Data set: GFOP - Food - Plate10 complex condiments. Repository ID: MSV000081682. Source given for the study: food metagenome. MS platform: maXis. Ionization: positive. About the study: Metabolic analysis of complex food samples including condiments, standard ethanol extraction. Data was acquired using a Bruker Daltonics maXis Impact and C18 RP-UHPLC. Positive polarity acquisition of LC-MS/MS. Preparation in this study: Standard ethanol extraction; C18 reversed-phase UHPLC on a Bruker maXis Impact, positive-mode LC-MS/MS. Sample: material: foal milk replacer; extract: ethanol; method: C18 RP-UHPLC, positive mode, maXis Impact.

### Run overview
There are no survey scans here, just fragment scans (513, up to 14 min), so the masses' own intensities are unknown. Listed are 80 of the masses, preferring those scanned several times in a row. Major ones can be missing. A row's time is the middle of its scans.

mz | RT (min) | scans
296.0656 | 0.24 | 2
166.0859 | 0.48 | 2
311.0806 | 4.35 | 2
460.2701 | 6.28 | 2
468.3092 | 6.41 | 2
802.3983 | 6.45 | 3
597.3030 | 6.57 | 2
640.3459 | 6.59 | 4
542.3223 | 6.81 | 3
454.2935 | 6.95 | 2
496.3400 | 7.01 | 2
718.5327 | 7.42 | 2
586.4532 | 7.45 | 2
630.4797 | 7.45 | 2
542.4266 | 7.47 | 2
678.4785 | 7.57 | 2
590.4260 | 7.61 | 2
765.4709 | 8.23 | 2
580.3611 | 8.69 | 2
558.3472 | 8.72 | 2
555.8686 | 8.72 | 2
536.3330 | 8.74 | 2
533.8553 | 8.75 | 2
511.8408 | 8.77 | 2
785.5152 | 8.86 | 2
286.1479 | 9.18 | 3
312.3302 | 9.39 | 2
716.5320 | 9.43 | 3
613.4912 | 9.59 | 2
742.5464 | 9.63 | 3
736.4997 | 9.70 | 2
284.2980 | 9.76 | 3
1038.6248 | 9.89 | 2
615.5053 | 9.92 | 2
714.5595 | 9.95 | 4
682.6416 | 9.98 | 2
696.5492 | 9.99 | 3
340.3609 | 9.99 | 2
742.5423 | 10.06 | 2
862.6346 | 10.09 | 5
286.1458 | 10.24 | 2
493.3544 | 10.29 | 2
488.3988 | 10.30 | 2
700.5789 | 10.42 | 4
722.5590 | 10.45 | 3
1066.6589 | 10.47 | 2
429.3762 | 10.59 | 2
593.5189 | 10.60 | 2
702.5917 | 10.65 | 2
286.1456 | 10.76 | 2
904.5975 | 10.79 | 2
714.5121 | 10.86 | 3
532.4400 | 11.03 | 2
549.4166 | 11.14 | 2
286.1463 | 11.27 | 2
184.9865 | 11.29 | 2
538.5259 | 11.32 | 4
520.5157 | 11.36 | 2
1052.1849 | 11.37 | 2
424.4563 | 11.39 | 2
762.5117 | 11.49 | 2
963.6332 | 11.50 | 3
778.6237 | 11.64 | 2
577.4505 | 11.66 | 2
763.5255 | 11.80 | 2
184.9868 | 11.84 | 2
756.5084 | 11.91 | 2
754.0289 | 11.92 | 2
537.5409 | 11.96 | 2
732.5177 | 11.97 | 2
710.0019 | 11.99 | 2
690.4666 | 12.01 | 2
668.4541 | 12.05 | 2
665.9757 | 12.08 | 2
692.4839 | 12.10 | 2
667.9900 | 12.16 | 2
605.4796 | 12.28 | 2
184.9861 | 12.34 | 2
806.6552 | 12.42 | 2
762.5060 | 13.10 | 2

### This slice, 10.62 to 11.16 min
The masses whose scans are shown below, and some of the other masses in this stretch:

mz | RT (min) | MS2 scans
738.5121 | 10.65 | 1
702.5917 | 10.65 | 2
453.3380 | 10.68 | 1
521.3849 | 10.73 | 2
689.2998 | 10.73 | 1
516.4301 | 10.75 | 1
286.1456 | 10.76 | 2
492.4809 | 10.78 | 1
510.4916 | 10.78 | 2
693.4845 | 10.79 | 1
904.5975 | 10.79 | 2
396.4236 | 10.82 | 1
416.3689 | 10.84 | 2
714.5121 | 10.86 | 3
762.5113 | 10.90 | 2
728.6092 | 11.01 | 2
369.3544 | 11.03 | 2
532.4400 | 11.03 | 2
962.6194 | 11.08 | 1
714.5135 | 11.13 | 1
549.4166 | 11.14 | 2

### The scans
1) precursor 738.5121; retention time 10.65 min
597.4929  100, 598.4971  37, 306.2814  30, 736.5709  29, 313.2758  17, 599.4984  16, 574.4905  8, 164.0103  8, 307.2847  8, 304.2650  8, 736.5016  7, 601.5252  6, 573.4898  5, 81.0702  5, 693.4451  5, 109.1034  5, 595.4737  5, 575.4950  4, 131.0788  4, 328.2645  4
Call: Ranked ion formulas (unconfirmed): C41H72NO10+, score 0.09. Losses from the precursor: C2H8NO4P to 597.4929. Fragments with one fitting formula: 81.0702 C6H9+.

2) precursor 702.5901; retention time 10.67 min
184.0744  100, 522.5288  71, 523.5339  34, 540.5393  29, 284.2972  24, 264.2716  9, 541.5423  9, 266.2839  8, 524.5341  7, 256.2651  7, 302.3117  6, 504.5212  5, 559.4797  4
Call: [M+H]+ of C40H79NO8. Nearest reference: HexCer 34:0;O2; the fit is partial. Only the total of carbons and double bonds is known.
Assigned peaks: 256.2651 C16H34NO+ | 266.2839 C18H36N+ | 284.2972 C18H38NO+

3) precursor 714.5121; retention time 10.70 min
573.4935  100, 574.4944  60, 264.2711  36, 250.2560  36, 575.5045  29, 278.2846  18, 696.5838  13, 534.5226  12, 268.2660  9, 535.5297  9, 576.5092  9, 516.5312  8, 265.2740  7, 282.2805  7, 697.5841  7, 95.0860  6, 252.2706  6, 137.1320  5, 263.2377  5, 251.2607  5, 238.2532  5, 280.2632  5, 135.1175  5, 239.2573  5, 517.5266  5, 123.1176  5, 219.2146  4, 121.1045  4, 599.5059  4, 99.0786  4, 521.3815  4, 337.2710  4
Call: Ion formula probably C39H73NO8P+.

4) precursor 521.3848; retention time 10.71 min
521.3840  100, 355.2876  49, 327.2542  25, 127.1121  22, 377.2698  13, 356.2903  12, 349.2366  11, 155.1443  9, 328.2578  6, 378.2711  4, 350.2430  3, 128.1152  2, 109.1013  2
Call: Ion formula C29H54NaO6+; adduct and structure open.

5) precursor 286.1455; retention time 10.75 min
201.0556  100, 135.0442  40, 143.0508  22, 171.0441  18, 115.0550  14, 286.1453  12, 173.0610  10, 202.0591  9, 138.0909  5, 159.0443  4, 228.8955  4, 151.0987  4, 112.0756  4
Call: Putatively Piperine (C17H19NO3, [M+H]+): O=C(C=CC=Cc1ccc2c(c1)OCO2)N1CCCCC1.
Assigned peaks: 112.0756 C6H10NO+ | 115.0550 C9H7+ | 135.0442 C8H7O2+ | 159.0443 C10H7O2+ | 171.0441 C11H7O2+ | 173.0610 C11H9O2+ | 201.0556 C12H9O3+ (C5H11N lost) | 286.1453 C17H20NO3+ precursor

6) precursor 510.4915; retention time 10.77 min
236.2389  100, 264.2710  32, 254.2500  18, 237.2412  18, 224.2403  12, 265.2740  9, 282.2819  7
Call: Ion formula probably C32H64NO3+. This ion alone may not settle the call.
Assigned peaks: 236.2389 C16H30N+ | 254.2500 C16H32NO+

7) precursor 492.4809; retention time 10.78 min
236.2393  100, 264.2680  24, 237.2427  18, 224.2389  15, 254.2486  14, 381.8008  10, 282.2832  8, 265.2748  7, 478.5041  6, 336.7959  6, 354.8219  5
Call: A weak lead: Cer 32:1;O2, C32H63NO3, [M+H-H2O]+.
Assigned peaks: 224.2389 C15H30N+ | 236.2393 C16H30N+ | 254.2486 C16H32NO+ | 264.2680 C18H34N+

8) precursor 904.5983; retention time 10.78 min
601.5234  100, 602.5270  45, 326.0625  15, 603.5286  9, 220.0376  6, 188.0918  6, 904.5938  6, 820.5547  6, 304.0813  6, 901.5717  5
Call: Ion C47H87NO13P+, likely [M+H]+ of C47H86NO13P; structure open. Likely class: Glycerophospholipids.
Possible structures for C47H86NO13P [M+H]+ (probability): 10% CCCCCC=CCC=CCCCCCCCC(=O)OC(COC(=O)CCCCCCCC=CCCCCCCCC)COP(=O)(O)OCCNCC1(O)OCC(O)C(O)C1O (in silico) | 90% something else
Assigned peaks: 188.0918 C8H14NO4+ | 601.5234 C39H69O4+ | 904.5938 C47H87NO13P+ precursor

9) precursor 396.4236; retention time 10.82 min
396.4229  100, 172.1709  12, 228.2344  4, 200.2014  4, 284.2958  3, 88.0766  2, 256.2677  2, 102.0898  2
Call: Fragments with one fitting formula: 172.1709 C10H22NO+, 88.0766 C4H10NO+.

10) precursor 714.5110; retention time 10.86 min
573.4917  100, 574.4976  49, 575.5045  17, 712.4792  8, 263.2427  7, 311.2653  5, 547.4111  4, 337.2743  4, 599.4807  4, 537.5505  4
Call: phosphatidylethanolamine; PE 34:3; C39H72NO8P; [M+H]+. Sum composition; the individual chains are not resolved.
Assigned peaks: 337.2743 C21H37O3+ | 573.4917 C37H65O4+ | 575.5045 C37H67O4+ | 599.4807 C35H68O5P+

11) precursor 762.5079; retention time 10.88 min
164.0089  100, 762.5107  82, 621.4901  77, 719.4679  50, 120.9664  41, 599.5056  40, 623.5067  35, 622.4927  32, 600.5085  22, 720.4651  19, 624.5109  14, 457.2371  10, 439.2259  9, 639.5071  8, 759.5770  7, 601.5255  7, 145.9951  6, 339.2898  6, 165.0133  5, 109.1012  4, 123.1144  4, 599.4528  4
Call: Ion C41H74NNaO8P+, likely [M+Na]+ of C41H74NO8P; structure open.
Assigned peaks: 109.1012 C8H13+ | 164.0089 C2H8NNaO4P+ | 457.2371 C23H38O7P+ | 719.4679 C39H69NaO8P+ (C2H5N lost) | 762.5107 C41H74NNaO8P+ precursor

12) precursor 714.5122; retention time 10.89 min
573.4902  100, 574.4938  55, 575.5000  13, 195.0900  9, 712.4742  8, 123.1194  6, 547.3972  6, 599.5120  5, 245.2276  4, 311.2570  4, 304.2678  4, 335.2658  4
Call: Ion C39H73NO8P+, likely [M+H]+ of C39H72NO8P; structure open. Likely class: Glycerophospholipids.
Assigned peaks: 245.2276 C18H29+ | 311.2570 C19H35O3+ | 573.4902 C37H65O4+ | 574.4938 C33H69NO4P+

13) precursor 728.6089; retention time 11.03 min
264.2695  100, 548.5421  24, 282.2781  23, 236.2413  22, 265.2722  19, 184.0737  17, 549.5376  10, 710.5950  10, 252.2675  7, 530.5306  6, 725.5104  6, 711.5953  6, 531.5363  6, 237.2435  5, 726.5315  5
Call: C42H81NO8, [M+H]+: HexCer 18:1;O2/18:0 or an isomer (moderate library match).
Assigned peaks: 252.2675 C17H34N+ | 264.2695 C18H34N+ | 282.2781 C18H36NO+ | 530.5306 C36H68NO+ | 548.5421 C36H70NO2+

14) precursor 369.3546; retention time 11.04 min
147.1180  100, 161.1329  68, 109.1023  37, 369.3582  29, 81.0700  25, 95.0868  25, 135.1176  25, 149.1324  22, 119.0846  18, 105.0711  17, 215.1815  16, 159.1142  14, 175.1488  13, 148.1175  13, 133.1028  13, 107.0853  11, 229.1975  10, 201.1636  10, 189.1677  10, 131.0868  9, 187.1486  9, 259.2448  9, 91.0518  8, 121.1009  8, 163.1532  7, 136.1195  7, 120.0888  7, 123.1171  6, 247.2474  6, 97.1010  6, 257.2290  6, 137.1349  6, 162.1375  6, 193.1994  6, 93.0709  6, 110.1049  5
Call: Ion formula C27H45+; adduct and structure open.
Assigned peaks: 81.0700 C6H9+ | 93.0709 C7H9+ | 95.0868 C7H11+ | 97.1010 C7H13+ | 105.0711 C8H9+ | 107.0853 C8H11+ | 109.1023 C8H13+ | 119.0846 C9H11+ | 121.1009 C9H13+ | 123.1171 C9H15+ | 131.0868 C10H11+ | 135.1176 C10H15+ | 147.1180 C11H15+ | 149.1324 C11H17+ | 161.1329 C12H17+ | 175.1488 C13H19+ | 187.1486 C14H19+ | 201.1636 C15H21+

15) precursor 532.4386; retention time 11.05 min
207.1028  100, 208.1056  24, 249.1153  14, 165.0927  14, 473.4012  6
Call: Ion C33H58NO4+, likely [M+NH4]+ of C33H54O4; structure open.
Possible structures for C33H54O4 [M+NH4]+ (probability): 11% C=C(CCCC(C)CCCC(C)CCCC(C)C)CCc1c(C)c(OC(C)=O)c(C)c(C)c1OC(C)=O (in silico) | 6% CCCCCCCCCCCCCCCCC(C)=CCc1c(C)c(OC(C)=O)c(C)c(C)c1OC(C)=O | 83% something else
Assigned peaks: 207.1028 C12H15O3+ | 473.4012 C31H53O3+ (C2H5NO lost)

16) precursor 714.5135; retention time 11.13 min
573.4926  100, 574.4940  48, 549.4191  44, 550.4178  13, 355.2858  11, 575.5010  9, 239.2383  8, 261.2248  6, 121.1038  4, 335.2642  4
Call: Ion C39H73NO8P+, likely [M+H]+ of C39H72NO8P; structure open. Likely class: Glycerophospholipids.
Assigned peaks: 239.2383 C16H31O+ | 355.2858 C21H39O4+ | 573.4926 C37H65O4+ | 575.5010 C37H67O4+

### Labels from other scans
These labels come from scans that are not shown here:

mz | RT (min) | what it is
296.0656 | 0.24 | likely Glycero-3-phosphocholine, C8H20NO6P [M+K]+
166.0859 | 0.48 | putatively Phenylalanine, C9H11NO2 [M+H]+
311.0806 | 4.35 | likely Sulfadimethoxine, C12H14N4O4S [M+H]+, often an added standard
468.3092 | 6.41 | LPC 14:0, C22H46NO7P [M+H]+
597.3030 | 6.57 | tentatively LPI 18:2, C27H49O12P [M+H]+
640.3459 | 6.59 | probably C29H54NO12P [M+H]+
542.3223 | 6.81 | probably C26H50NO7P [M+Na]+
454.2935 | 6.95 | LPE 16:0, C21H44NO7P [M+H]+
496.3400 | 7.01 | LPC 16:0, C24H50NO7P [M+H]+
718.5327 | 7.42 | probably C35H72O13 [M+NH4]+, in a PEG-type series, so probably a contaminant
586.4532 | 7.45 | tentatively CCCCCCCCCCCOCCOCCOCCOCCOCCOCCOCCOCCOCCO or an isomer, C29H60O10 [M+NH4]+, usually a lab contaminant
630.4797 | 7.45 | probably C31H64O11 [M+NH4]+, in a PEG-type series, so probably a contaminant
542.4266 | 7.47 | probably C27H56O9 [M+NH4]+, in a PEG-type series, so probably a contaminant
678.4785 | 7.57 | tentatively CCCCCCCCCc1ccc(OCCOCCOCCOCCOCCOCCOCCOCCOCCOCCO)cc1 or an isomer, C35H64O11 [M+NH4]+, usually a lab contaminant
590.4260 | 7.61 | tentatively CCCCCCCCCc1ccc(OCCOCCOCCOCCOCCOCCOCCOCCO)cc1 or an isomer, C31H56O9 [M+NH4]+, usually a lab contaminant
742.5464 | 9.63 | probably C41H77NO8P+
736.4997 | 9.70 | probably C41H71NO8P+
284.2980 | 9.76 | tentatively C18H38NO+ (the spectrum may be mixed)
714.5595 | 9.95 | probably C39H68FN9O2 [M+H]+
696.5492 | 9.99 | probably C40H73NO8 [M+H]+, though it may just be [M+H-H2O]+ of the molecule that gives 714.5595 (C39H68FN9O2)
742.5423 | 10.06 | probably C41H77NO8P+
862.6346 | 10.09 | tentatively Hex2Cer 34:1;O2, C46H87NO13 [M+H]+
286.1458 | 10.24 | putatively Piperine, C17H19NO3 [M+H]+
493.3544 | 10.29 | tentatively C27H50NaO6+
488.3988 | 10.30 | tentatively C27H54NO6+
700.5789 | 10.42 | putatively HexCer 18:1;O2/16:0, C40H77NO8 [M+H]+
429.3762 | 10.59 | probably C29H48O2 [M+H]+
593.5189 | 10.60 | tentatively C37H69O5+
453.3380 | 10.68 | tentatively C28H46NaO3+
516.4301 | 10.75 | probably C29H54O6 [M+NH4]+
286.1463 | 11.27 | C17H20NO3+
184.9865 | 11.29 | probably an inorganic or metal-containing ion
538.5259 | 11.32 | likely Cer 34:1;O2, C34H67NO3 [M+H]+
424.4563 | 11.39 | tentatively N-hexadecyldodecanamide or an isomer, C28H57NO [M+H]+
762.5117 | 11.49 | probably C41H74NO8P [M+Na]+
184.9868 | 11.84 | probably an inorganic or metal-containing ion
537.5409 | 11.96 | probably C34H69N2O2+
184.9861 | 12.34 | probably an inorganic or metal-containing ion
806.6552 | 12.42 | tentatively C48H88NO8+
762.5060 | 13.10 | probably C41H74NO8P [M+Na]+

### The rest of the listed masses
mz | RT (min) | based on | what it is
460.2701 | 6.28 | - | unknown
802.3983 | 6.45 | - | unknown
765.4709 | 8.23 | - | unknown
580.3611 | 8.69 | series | likely an ethoxylated polymer, one of a series 44.026 Da apart in neutral mass
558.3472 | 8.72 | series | likely an ethoxylated polymer, one of a series 44.026 Da apart in neutral mass
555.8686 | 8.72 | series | likely an ethoxylated polymer, one of a series 44.026 Da apart in neutral mass
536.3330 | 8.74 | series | likely an ethoxylated polymer, one of a series 44.026 Da apart in neutral mass
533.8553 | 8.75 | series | likely an ethoxylated polymer, one of a series 44.026 Da apart in neutral mass
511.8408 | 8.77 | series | likely an ethoxylated polymer, one of a series 44.026 Da apart in neutral mass
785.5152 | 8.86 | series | likely an ethoxylated polymer, one of a series 44.026 Da apart in neutral mass
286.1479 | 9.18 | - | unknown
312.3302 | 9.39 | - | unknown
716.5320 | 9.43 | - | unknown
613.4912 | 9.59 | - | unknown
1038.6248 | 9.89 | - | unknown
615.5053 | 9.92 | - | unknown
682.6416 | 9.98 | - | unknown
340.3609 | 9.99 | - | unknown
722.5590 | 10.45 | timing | probably [M+Na]+ of the molecule that gives 700.5789 (putatively HexCer 18:1;O2/16:0)
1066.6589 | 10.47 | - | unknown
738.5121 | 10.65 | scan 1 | unknown
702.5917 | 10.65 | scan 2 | tentatively HexCer 34:0;O2 or an isomer, C40H79NO8 [M+H]+
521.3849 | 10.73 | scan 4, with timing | probably [M+Na]+ of the molecule that gives 516.4301 (C29H54O6)
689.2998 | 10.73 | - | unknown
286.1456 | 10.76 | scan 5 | putatively Piperine, C17H19NO3 [M+H]+
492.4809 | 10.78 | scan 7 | tentatively Cer 32:1;O2, C32H63NO3 [M+H-H2O]+
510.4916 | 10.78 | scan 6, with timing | probably [M+H]+ of the molecule that gives 492.4809 (tentatively Cer 32:1;O2)
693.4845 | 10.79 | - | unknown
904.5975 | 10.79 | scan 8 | probably C47H86NO13P [M+H]+
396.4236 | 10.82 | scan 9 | unknown
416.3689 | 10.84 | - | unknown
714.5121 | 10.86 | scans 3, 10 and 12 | PE 34:3, C39H72NO8P [M+H]+
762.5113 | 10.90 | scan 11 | probably C41H74NO8P [M+Na]+
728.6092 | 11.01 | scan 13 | tentatively HexCer 18:1;O2/18:0 or an isomer, C42H81NO8 [M+H]+
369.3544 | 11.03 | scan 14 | C27H45+
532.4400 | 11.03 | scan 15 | probably C33H54O4 [M+NH4]+
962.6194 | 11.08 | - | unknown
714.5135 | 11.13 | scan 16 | probably C39H72NO8P [M+H]+
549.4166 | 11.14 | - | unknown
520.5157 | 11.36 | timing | probably [M+H-H2O]+ of the molecule that gives 538.5259 (likely Cer 34:1;O2)
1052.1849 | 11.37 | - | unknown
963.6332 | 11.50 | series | likely an ethoxylated polymer, one of a series 44.026 Da apart in neutral mass
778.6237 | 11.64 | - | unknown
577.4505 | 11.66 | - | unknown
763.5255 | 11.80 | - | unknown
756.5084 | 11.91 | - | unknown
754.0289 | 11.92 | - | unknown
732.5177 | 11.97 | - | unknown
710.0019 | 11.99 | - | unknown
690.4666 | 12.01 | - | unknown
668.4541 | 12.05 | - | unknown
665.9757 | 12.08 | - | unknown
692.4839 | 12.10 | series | likely an ethoxylated polymer, one of a series 44.026 Da apart in neutral mass
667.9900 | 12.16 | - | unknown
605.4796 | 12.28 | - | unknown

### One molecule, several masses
- At 10.42 min, 2 masses probably come from one molecule, putatively HexCer 18:1;O2/16:0 (C40H77NO8): 700.5789 [M+H]+ and 722.5590 [M+Na]+.
- At 10.75 min, 2 masses probably come from one molecule, C29H54O6: 516.4301 [M+NH4]+ and 521.3849 [M+Na]+.
- At 10.78 min, 2 masses probably come from one molecule, tentatively Cer 32:1;O2 (C32H63NO3): 492.4809 [M+H-H2O]+ and 510.4916 [M+H]+.
- At 11.32 min, 2 masses probably come from one molecule, likely Cer 34:1;O2 (C34H67NO3): 538.5259 [M+H]+ and 520.5157 [M+H-H2O]+.